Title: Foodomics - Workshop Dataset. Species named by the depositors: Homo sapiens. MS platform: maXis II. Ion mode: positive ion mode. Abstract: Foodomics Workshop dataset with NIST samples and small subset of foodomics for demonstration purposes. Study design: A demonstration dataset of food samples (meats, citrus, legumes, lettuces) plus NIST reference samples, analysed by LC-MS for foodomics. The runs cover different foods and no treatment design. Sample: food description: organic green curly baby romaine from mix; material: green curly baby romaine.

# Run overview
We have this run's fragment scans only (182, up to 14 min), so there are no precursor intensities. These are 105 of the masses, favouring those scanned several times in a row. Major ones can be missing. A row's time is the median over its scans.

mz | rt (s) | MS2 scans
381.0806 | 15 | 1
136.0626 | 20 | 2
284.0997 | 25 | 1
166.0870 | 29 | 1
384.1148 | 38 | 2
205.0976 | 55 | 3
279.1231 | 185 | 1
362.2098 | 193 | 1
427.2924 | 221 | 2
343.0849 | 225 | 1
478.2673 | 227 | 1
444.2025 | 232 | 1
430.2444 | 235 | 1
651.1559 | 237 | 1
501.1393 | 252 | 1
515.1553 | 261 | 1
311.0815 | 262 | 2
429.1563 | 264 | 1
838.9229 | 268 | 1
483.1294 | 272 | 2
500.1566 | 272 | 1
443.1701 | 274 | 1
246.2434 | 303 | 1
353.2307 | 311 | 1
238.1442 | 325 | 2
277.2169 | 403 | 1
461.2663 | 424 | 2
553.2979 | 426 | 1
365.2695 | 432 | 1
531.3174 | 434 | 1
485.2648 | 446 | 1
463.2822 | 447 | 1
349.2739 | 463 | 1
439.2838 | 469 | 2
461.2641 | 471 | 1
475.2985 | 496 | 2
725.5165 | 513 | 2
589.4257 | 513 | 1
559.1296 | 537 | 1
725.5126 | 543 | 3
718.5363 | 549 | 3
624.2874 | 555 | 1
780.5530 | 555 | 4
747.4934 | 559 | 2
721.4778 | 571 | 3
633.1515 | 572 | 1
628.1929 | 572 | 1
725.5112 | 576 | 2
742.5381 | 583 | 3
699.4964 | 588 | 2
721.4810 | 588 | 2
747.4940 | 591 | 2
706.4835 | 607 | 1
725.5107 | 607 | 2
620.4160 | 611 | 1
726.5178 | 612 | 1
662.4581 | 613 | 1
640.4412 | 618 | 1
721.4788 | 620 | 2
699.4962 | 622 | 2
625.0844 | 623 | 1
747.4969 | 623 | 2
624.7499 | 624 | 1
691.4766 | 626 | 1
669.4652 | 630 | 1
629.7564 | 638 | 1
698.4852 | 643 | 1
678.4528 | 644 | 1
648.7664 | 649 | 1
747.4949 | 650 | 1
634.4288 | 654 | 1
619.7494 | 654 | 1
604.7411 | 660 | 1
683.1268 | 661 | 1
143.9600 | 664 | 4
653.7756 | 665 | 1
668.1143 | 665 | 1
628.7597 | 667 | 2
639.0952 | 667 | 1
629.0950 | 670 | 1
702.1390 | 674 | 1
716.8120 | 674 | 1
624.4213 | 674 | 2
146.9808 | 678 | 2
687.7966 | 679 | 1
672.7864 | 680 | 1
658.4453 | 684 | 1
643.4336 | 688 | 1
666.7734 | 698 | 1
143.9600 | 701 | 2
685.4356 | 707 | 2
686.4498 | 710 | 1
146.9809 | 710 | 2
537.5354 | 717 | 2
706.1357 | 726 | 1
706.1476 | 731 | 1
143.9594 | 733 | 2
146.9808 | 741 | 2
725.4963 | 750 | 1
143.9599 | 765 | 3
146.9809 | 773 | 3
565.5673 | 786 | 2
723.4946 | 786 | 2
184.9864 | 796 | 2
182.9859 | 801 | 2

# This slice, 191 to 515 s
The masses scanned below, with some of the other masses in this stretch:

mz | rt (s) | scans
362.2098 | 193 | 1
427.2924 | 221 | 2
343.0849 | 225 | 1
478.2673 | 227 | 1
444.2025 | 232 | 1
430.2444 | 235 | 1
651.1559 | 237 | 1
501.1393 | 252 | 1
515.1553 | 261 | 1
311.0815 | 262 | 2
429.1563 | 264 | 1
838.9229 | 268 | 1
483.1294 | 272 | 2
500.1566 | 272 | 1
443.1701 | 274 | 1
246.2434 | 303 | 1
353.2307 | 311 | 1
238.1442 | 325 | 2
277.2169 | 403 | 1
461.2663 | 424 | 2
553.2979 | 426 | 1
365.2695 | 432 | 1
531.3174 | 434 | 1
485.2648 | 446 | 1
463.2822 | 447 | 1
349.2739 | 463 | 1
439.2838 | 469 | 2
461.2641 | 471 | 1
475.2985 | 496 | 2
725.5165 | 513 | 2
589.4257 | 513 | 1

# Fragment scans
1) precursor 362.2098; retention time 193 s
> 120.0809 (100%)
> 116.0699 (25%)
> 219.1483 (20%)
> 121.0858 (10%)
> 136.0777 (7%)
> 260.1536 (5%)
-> [M+H]+ of C19H27N3O4; a weak lead is Phe-Val-Pro, CC(C)C(NC(=O)C(N)Cc1ccccc1)C(=O)N1CCCC1C(=O)O or something close to it. Estimated probability 0.50. Class: Carboxylic acids and derivatives.
Candidates for C19H27N3O4 [M+H]+, with the chance of each: Phe-Val-Pro, CC(C)C(NC(=O)C(N)Cc1ccccc1)C(=O)N1CCCC1C(=O)O 9%; Val-Phe-Pro, CC(C)C(N)C(=O)NC(Cc1ccccc1)C(=O)N1CCCC1C(=O)O 7%; none of these 84%
Peak assignments: 116.0699: C5H10NO2+; 120.0809: C8H10N+

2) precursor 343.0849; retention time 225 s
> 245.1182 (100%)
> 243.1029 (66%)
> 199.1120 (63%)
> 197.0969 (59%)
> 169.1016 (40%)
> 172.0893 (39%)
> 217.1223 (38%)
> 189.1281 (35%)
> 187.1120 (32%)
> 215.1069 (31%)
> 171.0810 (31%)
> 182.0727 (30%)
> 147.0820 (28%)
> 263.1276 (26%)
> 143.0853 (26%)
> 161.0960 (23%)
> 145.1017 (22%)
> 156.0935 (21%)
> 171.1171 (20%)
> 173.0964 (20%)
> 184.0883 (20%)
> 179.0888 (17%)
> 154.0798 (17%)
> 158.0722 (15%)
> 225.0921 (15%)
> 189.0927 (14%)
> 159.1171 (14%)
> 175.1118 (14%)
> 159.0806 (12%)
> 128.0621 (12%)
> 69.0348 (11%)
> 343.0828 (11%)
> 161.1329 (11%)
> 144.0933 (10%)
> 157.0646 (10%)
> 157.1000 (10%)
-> Best ion formula, uncertain: C15H19O7S+. Estimated probability 0.58.
Peak assignments: 128.0621: C10H8+•; 143.0853: C11H11+; 144.0933: C11H12+•; 145.1017: C11H13+; 156.0935: C12H12+•; 157.0646: C11H9O+; 158.0722: C11H10O+•; 159.0806: C11H11O+; 159.1171: C12H15+; 161.0960: C11H13O+; 161.1329: C12H17+; 169.1016: C13H13+; 171.0810: C12H11O+; 171.1171: C13H15+; 172.0893: C12H12O+•; 173.0964: C12H13O+; 175.1118: C12H15O+; 179.0888: C11H15S+; 182.0727: C13H10O+•; 184.0883: C13H12O+•; 187.1120: C13H15O+; 189.1281: C13H17O+; 197.0969: C14H13O+; 199.1120: C14H15O+; 215.1069: C14H15O2+; 217.1223: C14H17O2+; 243.1029: C15H15O3+; 245.1182: C15H17O3+; 263.1276: C15H19O4+; 343.0828: C15H19O7S+ precursor

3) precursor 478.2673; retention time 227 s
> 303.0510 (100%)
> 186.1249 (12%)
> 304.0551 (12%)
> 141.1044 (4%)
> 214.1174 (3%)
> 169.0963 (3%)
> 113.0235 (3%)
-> The ion is C23H36N5O6+. This scan alone may not settle the call. Much of the strong signal is not assigned to this ion.

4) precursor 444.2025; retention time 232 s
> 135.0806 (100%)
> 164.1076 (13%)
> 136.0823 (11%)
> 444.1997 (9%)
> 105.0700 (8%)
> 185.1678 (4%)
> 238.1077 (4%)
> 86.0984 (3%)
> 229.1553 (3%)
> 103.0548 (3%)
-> Ranked ion formulas (unconfirmed): C24H30NO7+, score 0.72. If C24H30NO7+: assigned ions: 164.1076 C10H14NO+, 135.0806 C9H11O+, 105.0700 C8H9+. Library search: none.

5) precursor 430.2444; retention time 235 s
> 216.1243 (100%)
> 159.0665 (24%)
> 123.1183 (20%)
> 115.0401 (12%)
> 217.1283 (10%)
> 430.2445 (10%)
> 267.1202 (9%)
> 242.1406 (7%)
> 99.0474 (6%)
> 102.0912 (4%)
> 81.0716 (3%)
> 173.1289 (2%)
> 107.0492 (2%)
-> [M+H]+ of C21H35NO8, probably COC(=O)CCC(=O)OCCN1C(C)(C)CC(OC(=O)CCC(=O)OC)CC1(C)C. Estimated probability 0.78. Class: Carboxylic acids and derivatives.
Candidates for C21H35NO8 [M+H]+, with the chance of each: COC(=O)CCC(=O)OCCN1C(C)(C)CC(OC(=O)CCC(=O)OC)CC1(C)C 78%; none of these 22%
Peak assignments: 102.0912: C5H12NO+; 115.0401: C5H7O3+ from *C(=O)CCC(=O)OC; 159.0665: C7H11O4+ from *CCOC(=O)CCC(=O)OC; 216.1243: C10H18NO4+; 242.1406: C12H20NO4+; 430.2445: C21H36NO8+ precursor

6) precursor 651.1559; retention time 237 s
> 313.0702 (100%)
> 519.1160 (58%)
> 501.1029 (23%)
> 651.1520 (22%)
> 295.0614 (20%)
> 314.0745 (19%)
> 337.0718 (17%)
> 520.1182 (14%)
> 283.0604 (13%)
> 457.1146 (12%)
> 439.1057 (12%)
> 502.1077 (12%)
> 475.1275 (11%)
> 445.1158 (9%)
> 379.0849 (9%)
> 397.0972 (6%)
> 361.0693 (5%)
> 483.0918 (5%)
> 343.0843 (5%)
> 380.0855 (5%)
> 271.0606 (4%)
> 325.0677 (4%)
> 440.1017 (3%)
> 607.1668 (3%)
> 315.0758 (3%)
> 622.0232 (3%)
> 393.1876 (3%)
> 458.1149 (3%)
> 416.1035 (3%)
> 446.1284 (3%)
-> [M+H]+ of C29H30O17; probably Vitexin 6''-O-malonyl 2''-O-xyloside, O=C(O)CC(=O)OCC1OC(c2c(O)cc(O)c3c(=O)cc(-c4ccc(O)cc4)oc23)C(OC2OCC(O)C(O)C2O)C(O)C1O or a near isomer. Estimated probability 0.80.
Peak assignments: 271.0606: C15H11O5+; 283.0604: C16H11O5+; 295.0614: C17H11O5+; 313.0702: C17H13O6+; 337.0718: C19H13O6+; 397.0972: C14H21O13+; 439.1057: C23H19O9+; 445.1158: C22H21O10+; 457.1146: C23H21O10+; 475.1275: C23H23O11+; 483.0918: C24H19O11+; 501.1029: C24H21O12+; 519.1160: C24H23O13+; 651.1520: C29H31O17+ precursor

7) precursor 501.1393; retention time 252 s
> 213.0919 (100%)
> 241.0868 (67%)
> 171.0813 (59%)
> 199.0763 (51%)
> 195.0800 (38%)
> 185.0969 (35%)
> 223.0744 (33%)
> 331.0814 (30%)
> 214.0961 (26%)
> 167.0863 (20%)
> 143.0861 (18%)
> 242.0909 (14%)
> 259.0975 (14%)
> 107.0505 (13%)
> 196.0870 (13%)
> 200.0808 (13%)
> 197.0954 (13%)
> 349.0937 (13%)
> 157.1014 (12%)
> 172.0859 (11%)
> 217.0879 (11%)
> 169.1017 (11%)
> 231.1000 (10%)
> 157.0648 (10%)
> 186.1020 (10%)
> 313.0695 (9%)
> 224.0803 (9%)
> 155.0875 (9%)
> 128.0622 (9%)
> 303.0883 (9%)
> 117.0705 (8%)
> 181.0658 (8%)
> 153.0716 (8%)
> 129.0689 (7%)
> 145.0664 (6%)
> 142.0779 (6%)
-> C25H25O11+; most likely C25H24O11 as [M+H]+. No structure assigned. Estimated probability 0.76.
Peak assignments: 117.0705: C9H9+; 143.0861: C11H11+; 157.0648: C11H9O+; 157.1014: C12H13+; 167.0863: C13H11+; 169.1017: C13H13+; 171.0813: C12H11O+; 181.0658: C13H9O+; 185.0969: C13H13O+; 195.0800: C14H11O+; 199.0763: C13H11O2+; 213.0919: C14H13O2+; 241.0868: C15H13O3+; 259.0975: C15H15O4+; 303.0883: C16H15O6+; 331.0814: C17H15O7+; 349.0937: C17H17O8+

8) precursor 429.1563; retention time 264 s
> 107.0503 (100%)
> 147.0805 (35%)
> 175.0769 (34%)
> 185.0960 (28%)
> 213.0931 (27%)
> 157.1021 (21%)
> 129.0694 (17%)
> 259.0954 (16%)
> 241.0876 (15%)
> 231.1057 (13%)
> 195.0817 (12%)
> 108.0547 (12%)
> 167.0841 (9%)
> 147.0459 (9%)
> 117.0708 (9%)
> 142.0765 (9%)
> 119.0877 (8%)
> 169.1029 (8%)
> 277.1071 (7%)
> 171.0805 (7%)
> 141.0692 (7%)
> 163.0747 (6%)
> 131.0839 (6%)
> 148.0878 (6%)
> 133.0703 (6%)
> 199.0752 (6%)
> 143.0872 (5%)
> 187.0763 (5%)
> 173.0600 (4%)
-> Best ion formula, uncertain: C23H25O8+. Estimated probability 0.74.
Peak assignments: 107.0503: C7H7O+; 117.0708: C9H9+; 129.0694: C10H9+; 147.0805: C10H11O+; 157.1021: C12H13+; 171.0805: C12H11O+; 173.0600: C11H9O2+; 185.0960: C13H13O+; 187.0763: C12H11O2+; 195.0817: C14H11O+; 199.0752: C13H11O2+; 241.0876: C15H13O3+; 277.1071: C15H17O5+

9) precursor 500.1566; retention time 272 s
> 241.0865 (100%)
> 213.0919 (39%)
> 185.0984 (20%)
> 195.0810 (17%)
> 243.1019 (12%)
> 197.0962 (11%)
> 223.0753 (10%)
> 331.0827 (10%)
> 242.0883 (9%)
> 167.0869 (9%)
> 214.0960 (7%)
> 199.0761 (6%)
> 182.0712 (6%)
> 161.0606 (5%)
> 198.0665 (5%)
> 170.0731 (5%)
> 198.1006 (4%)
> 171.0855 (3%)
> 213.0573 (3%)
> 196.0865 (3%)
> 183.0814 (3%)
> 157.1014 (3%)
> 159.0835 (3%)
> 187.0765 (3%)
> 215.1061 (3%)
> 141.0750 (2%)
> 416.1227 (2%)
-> [M+NH4]+ of C25H22O10; a weak lead is lactucopicrin, C=C1C(=O)OC2C3C(COC(=O)C(=O)O)=CC(=O)C3=C(C)CC(OC(=O)Cc3ccc(O)cc3)C12 or something close to it. Estimated probability 0.61. Class: Carboxylic acids and derivatives.
Candidates for C25H22O10 [M+NH4]+, with the chance of each: lactucopicrin, C=C1C(=O)OC2C3C(COC(=O)C(=O)O)=CC(=O)C3=C(C)CC(OC(=O)Cc3ccc(O)cc3)C12 18%; none of these 82%
Peak assignments: 161.0606: C10H9O2+; 167.0869: C13H11+; 195.0810: C14H11O+; 197.0962: C14H13O+; 199.0761: C13H11O2+; 213.0919: C14H13O2+; 223.0753: C15H11O2+; 241.0865: C15H13O3+; 243.1019: C15H15O3+; 331.0827: C17H15O7+

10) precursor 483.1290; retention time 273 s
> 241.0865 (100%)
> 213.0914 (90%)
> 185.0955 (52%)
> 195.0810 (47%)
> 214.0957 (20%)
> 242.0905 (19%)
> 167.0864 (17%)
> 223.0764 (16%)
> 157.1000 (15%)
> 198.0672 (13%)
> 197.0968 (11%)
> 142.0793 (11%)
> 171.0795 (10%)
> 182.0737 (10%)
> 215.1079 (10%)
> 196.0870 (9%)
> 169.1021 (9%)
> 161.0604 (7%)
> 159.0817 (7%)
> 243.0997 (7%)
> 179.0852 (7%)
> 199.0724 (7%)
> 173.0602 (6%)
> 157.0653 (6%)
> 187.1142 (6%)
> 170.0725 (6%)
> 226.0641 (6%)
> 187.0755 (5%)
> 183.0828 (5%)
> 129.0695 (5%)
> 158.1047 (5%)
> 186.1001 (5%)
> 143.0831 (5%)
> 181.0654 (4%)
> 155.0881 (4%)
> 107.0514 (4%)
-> Comes out with scan 9, and the two masses fit one molecule, C25H22O10, as [M+NH4]+ there and [M+H]+ here. [M+H]+ of C25H22O10; probably lactucopicrin, C=C1C(=O)OC2C3C(COC(=O)C(=O)O)=CC(=O)C3=C(C)CC(OC(=O)Cc3ccc(O)cc3)C12 or a near isomer. Estimated probability 0.80.
Candidates for C25H22O10 [M+H]+, with the chance of each: lactucopicrin, C=C1C(=O)OC2C3C(COC(=O)C(=O)O)=CC(=O)C3=C(C)CC(OC(=O)Cc3ccc(O)cc3)C12 48%; none of these 52%
Peak assignments: 129.0695: C10H9+; 157.0653: C11H9O+; 159.0817: C11H11O+; 161.0604: C10H9O2+; 167.0864: C13H11+; 169.1021: C13H13+; 173.0602: C11H9O2+; 179.0852: C14H11+; 181.0654: C13H9O+; 182.0737: C13H10O+•; 185.0955: C13H13O+; 187.0755: C12H11O2+; 195.0810: C14H11O+; 197.0968: C14H13O+; 198.0672: C13H10O2+•; 213.0914: C14H13O2+; 215.1079: C14H15O2+; 223.0764: C15H11O2+; 241.0865: C15H13O3+

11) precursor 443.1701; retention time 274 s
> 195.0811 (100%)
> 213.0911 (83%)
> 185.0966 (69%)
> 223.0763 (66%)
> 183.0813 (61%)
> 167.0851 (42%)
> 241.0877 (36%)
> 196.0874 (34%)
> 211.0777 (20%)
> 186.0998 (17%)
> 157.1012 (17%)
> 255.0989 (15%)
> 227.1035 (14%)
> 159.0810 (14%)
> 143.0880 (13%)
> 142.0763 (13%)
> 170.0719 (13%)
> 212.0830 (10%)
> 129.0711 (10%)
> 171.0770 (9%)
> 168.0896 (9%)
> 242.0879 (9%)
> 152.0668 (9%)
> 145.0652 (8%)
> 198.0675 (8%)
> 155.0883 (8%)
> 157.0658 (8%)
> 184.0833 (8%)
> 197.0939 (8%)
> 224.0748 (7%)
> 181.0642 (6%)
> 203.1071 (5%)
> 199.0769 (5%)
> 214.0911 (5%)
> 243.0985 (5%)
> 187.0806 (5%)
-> The ion is C24H27O8+. Estimated probability 0.92.
Candidates for C24H26O8 [M+H]+, with the chance of each: C=C(C(=O)OC)C1C(OC(=O)Cc2ccc(O)cc2)CC(C)=C2C(=O)C=C(CO)C2C1O 20%; none of these 80%
Peak assignments: 129.0711: C10H9+; 145.0652: C10H9O+; 157.0658: C11H9O+; 157.1012: C12H13+; 159.0810: C11H11O+; 167.0851: C13H11+; 183.0813: C13H11O+; 185.0966: C13H13O+; 195.0811: C14H11O+; 199.0769: C13H11O2+; 203.1071: C13H15O2+; 212.0830: C14H12O2+•; 213.0911: C14H13O2+; 223.0763: C15H11O2+; 241.0877: C15H13O3+

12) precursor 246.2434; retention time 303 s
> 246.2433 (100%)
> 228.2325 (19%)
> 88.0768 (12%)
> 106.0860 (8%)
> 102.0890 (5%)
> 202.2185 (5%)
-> The ion is C14H32NO2+. Estimated probability 1.00. Class: Fatty Acyls.
Peak assignments: 228.2325: C14H30NO+; 246.2433: C14H32NO2+ precursor

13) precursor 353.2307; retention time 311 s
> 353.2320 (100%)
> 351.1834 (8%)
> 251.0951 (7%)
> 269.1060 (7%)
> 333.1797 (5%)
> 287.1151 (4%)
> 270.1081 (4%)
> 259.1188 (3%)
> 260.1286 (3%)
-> Best ion formula, uncertain: C18H34NaO5+.

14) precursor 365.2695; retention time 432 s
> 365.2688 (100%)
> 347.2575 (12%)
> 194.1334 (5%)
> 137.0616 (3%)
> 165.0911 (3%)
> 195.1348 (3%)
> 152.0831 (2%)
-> C22H37O4+; most likely C22H36O4 as [M+H]+. No structure assigned. Estimated probability 0.92.
Peak assignments: 152.0831: C9H12O2+•; 165.0911: C10H13O2+; 347.2575: C22H35O3+; 365.2688: C22H37O4+ precursor

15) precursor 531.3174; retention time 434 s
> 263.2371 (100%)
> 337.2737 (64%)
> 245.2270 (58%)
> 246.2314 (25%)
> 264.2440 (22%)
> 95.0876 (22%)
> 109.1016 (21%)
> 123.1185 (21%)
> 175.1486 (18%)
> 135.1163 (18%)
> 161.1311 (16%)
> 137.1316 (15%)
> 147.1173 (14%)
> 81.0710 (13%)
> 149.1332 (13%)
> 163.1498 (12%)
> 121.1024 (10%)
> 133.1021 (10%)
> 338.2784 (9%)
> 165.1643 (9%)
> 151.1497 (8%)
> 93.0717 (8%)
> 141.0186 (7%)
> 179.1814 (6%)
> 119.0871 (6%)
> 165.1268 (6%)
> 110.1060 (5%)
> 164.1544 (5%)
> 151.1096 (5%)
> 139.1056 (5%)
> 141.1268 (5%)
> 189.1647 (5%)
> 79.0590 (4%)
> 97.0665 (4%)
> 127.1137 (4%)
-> C27H47O10+; most likely C27H46O10 as [M+H]+. No structure assigned. Estimated probability 0.82. Class: Fatty Acyls.
Candidates for C27H46O10 [M+H]+, with the chance of each: CCCCCC=CCC=CCCCCCCCC(=O)OCC(O)COC1OC(C(=O)O)C(O)C(O)C1O 26%; none of these 74%
Peak assignments: 81.0710: C6H9+; 109.1016: C8H13+; 121.1024: C9H13+; 133.1021: C10H13+; 135.1163: C10H15+; 141.0186: C6H5O4+; 141.1268: C9H17O+; 147.1173: C11H15+; 149.1332: C11H17+; 165.1643: C12H21+; 175.1486: C13H19+; 189.1647: C14H21+; 245.2270: C18H29+; 263.2371: C18H31O+; 337.2737: C21H37O3+

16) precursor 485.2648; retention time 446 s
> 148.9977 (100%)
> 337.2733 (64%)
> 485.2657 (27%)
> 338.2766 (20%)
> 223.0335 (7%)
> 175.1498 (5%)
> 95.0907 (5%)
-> [M+Na]+ of C23H43O7P; a weak lead is CCCCCC=CCC=CCCCCCCCC(=O)OCC(O)COP(=O)(O)OCC or something close to it. Estimated probability 0.52. Class: Glycerophospholipids.
Candidates for C23H43O7P [M+Na]+, with the chance of each: CCCCCC=CCC=CCCCCCCCC(=O)OCC(O)COP(=O)(O)OCC 35%; CCCCCC=CCC=CCCCCCCCC(=O)OCC(O)COP(=O)(OC)OC (in silico) 7%; none of these 58%
Peak assignments: 148.9977: C2H7NaO4P+; 223.0335: C5H13NaO6P+; 485.2657: C23H43NaO7P+ precursor

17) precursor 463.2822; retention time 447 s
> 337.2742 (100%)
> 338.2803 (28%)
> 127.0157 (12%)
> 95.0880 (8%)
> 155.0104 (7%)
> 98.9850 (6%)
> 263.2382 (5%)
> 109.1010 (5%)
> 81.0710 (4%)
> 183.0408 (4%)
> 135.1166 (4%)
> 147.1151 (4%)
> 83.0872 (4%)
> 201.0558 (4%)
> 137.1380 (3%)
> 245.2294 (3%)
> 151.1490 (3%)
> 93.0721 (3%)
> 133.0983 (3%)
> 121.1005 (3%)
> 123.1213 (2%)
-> Elutes with scan 16, and the two masses fit one molecule, C23H43O7P, as [M+Na]+ there and [M+H]+ here. [M+H]+ of C23H43O7P; a weak lead is CCCCCC=CCC=CCCCCCCCC(=O)OCC(O)COP(=O)(O)OCC or something close to it. Estimated probability 0.53. Class: Glycerophospholipids.
Candidates for C23H43O7P [M+H]+, with the chance of each: CCCCCC=CCC=CCCCCCCCC(=O)OCC(O)COP(=O)(O)OCC 41%; CCCCCC=CCC=CCCCCCCCC(=O)OC(CO)COP(=O)(O)OCC (in silico) 5%; none of these 54%
Peak assignments: 81.0710: C6H9+; 98.9850: H4O4P+; 109.1010: C8H13+; 127.0157: C2H8O4P+; 135.1166: C10H15+; 155.0104: C3H8O5P+; 263.2382: C18H31O+; 337.2742: C21H37O3+

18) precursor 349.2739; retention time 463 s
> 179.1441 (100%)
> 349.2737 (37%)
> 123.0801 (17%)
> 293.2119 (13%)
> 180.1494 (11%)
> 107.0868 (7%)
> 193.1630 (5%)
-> C22H37O3+; most likely C22H36O3 as [M+H]+. No structure assigned. Estimated probability 0.95.
Candidates for C22H36O3 [M+H]+, with the chance of each: 12,15-Epoxy-13,14-dimethyleicosa-10,12,14-trienoic acid, CCCCCc1oc(C=CCCCCCCCCC(=O)O)c(C)c1C 50%; 10-(4-octylfuran-3-yl)dec-8-enoic acid, CCCCCCCCc1cocc1CC=CCCCCCCC(=O)O 4%; none of these 46%
Peak assignments: 107.0868: C8H11+; 123.0801: C8H11O+; 179.1441: C12H19O+; 293.2119: C18H29O3+; 349.2737: C22H37O3+ precursor

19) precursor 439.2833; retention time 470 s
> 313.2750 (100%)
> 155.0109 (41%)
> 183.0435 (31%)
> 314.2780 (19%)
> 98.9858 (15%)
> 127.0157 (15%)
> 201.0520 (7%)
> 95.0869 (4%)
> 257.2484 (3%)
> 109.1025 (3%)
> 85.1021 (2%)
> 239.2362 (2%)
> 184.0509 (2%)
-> [M+H]+ of C21H43O7P; a weak lead is CCCCCCCCCCCCCCCC(=O)OCC(O)COP(=O)(O)OCC or something close to it. Estimated probability 0.69. Class: Glycerophospholipids.
Peak assignments: 127.0157: C2H8O4P+; 155.0109: C3H8O5P+; 201.0520: C5H14O6P+; 313.2750: C19H37O3+

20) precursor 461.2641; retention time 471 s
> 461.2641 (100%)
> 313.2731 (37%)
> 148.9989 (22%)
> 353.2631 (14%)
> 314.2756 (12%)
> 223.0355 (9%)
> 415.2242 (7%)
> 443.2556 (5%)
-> Comes out with scan 19, and together they fit one molecule, C21H43O7P, as [M+H]+ there and [M+Na]+ here. The ion is then C21H43NaO7P+.
Candidates for C21H43O7P [M+Na]+, with the chance of each: CCCCCCCCCCCCCCCC(=O)OCC(O)COP(=O)(O)OCC 44%; CCCCCCCCCCCCCCCC(=O)OCC(O)COP(=O)(OC)OC 29%; none of these 27%
Peak assignments: 223.0355: C5H13NaO6P+; 313.2731: C19H37O3+; 415.2242: C19H37NaO6P+; 443.2556: C21H41NaO6P+; 461.2641: C21H43NaO7P+ precursor

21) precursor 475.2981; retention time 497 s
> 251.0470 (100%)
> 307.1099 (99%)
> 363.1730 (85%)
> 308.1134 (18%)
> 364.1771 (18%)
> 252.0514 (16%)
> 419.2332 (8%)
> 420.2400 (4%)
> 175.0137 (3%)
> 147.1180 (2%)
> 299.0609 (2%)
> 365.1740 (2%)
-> C28H44O4P+; most likely C28H43O4P as [M+H]+. No structure assigned. Estimated probability 0.90. Class: Organic phosphoric acids and derivatives.
Peak assignments: 251.0470: C12H12O4P+; 307.1099: C16H20O4P+; 363.1730: C20H28O4P+

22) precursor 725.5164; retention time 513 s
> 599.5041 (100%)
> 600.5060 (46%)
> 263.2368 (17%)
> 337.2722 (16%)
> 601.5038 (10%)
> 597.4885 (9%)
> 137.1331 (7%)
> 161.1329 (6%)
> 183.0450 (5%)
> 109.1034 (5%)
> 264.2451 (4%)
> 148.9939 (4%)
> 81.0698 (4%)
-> C41H74O8P+; most likely C41H73O8P as [M+H]+. No structure assigned. Estimated probability 0.97.
Peak assignments: 81.0698: C6H9+; 137.1331: C10H17+; 161.1329: C12H17+; 183.0450: C12H7O2+; 263.2368: C18H31O+; 599.5041: C39H67O4+

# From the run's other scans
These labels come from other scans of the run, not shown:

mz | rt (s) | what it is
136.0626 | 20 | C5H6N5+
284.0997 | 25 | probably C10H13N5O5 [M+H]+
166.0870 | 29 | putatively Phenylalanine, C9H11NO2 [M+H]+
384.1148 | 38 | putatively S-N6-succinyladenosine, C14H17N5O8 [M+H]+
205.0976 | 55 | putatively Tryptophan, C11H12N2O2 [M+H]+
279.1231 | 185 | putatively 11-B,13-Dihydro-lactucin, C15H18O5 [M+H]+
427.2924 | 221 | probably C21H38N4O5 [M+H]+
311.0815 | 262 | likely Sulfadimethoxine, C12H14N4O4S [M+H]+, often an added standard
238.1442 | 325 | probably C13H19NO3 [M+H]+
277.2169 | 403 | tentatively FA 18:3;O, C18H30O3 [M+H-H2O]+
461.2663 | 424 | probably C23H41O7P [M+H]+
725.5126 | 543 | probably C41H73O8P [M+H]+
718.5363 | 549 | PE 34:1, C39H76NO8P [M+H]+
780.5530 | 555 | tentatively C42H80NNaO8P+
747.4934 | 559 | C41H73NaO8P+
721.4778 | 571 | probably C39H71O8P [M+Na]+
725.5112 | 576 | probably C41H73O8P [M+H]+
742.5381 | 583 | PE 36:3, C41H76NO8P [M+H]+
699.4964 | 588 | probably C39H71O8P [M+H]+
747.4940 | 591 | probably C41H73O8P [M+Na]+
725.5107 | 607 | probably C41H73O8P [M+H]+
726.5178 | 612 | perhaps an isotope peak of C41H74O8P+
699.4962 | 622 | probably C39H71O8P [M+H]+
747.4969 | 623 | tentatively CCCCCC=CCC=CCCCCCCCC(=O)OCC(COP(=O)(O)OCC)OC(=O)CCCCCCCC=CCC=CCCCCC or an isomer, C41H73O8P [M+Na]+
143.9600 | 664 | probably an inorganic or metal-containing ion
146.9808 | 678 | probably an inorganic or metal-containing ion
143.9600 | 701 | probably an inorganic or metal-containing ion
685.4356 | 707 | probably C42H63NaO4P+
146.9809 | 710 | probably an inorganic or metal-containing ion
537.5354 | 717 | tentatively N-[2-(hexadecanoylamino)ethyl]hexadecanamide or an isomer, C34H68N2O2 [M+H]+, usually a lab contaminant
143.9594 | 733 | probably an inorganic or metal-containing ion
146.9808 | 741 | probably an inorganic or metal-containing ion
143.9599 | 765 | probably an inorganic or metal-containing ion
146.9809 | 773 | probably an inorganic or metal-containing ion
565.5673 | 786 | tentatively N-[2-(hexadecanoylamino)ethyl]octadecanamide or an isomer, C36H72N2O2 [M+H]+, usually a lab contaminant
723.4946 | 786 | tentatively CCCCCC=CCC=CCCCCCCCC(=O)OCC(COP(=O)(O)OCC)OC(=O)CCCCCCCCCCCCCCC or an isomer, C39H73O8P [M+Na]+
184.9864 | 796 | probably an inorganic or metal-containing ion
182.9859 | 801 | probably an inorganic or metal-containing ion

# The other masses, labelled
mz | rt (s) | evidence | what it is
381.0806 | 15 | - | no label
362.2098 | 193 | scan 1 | tentatively Phe-Val-Pro or an isomer, C19H27N3O4 [M+H]+
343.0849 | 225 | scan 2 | tentatively C15H19O7S+
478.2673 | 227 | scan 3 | probably C23H36N5O6+ (the spectrum may be mixed)
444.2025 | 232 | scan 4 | no label
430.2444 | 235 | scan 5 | likely COC(=O)CCC(=O)OCCN1C(C)(C)CC(OC(=O)CCC(=O)OC)CC1(C)C, C21H35NO8 [M+H]+, usually a lab contaminant
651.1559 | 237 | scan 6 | likely Vitexin 6''-O-malonyl 2''-O-xyloside or an isomer, C29H30O17 [M+H]+
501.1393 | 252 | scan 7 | probably C25H24O11 [M+H]+
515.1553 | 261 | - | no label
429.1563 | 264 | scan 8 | tentatively C23H25O8+
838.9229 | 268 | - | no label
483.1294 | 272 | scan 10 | likely lactucopicrin or an isomer, C25H22O10 [M+H]+
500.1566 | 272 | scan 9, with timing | probably [M+NH4]+ of the molecule that gives 483.1294 (likely lactucopicrin or an isomer)
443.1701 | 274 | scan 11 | C24H27O8+
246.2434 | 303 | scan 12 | C14H32NO2+
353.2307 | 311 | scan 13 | tentatively C18H34NaO5+
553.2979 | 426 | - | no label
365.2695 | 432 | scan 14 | probably C22H36O4 [M+H]+
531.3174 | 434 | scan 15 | probably C27H46O10 [M+H]+
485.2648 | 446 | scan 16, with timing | probably [M+Na]+ of the molecule that gives 463.2822 (tentatively CCCCCC=CCC=CCCCCCCCC(=O)OCC(O)COP(=O)(O)OCC or an isomer)
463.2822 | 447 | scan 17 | tentatively CCCCCC=CCC=CCCCCCCCC(=O)OCC(O)COP(=O)(O)OCC or an isomer, C23H43O7P [M+H]+
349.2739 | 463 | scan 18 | probably C22H36O3 [M+H]+
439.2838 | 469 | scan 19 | tentatively CCCCCCCCCCCCCCCC(=O)OCC(O)COP(=O)(O)OCC or an isomer, C21H43O7P [M+H]+
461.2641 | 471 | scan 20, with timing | probably [M+Na]+ of the molecule that gives 439.2838 (tentatively CCCCCCCCCCCCCCCC(=O)OCC(O)COP(=O)(O)OCC or an isomer)
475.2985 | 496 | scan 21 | probably C28H43O4P [M+H]+
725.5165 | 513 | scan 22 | probably C41H73O8P [M+H]+
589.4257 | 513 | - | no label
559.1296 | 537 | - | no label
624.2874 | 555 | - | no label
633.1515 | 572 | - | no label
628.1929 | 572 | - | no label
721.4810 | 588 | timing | probably [M+Na]+ of the molecule that gives 699.4964 (C39H71O8P)
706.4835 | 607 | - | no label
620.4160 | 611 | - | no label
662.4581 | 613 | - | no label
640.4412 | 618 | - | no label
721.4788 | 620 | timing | probably [M+Na]+ of the molecule that gives 699.4962 (C39H71O8P)
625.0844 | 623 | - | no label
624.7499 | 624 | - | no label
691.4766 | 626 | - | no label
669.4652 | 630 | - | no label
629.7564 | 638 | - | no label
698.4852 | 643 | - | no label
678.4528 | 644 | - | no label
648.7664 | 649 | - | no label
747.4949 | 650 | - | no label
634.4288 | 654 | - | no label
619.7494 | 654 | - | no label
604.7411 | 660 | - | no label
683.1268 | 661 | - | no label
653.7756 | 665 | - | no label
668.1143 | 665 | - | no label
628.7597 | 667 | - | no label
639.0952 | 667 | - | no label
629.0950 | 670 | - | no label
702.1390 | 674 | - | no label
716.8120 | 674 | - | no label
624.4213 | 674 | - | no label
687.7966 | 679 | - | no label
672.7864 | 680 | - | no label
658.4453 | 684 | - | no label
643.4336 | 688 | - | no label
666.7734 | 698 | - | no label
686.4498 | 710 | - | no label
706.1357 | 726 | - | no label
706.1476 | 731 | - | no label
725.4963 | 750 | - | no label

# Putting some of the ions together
- At 272 s, 2 masses probably come from one molecule, likely lactucopicrin or an isomer (C25H22O10): 483.1294 [M+H]+ and 500.1566 [M+NH4]+.
- At 447 s, 2 masses probably come from one molecule, tentatively CCCCCC=CCC=CCCCCCCCC(=O)OCC(O)COP(=O)(O)OCC or an isomer (C23H43O7P): 463.2822 [M+H]+ and 485.2648 [M+Na]+.
- At 469 s, 2 masses probably come from one molecule, tentatively CCCCCCCCCCCCCCCC(=O)OCC(O)COP(=O)(O)OCC or an isomer (C21H43O7P): 439.2838 [M+H]+ and 461.2641 [M+Na]+.
- At 588 s, 2 masses probably come from one molecule, C39H71O8P: 699.4964 [M+H]+ and 721.4810 [M+Na]+.
- At 622 s, 2 masses probably come from one molecule, C39H71O8P: 699.4962 [M+H]+ and 721.4788 [M+Na]+.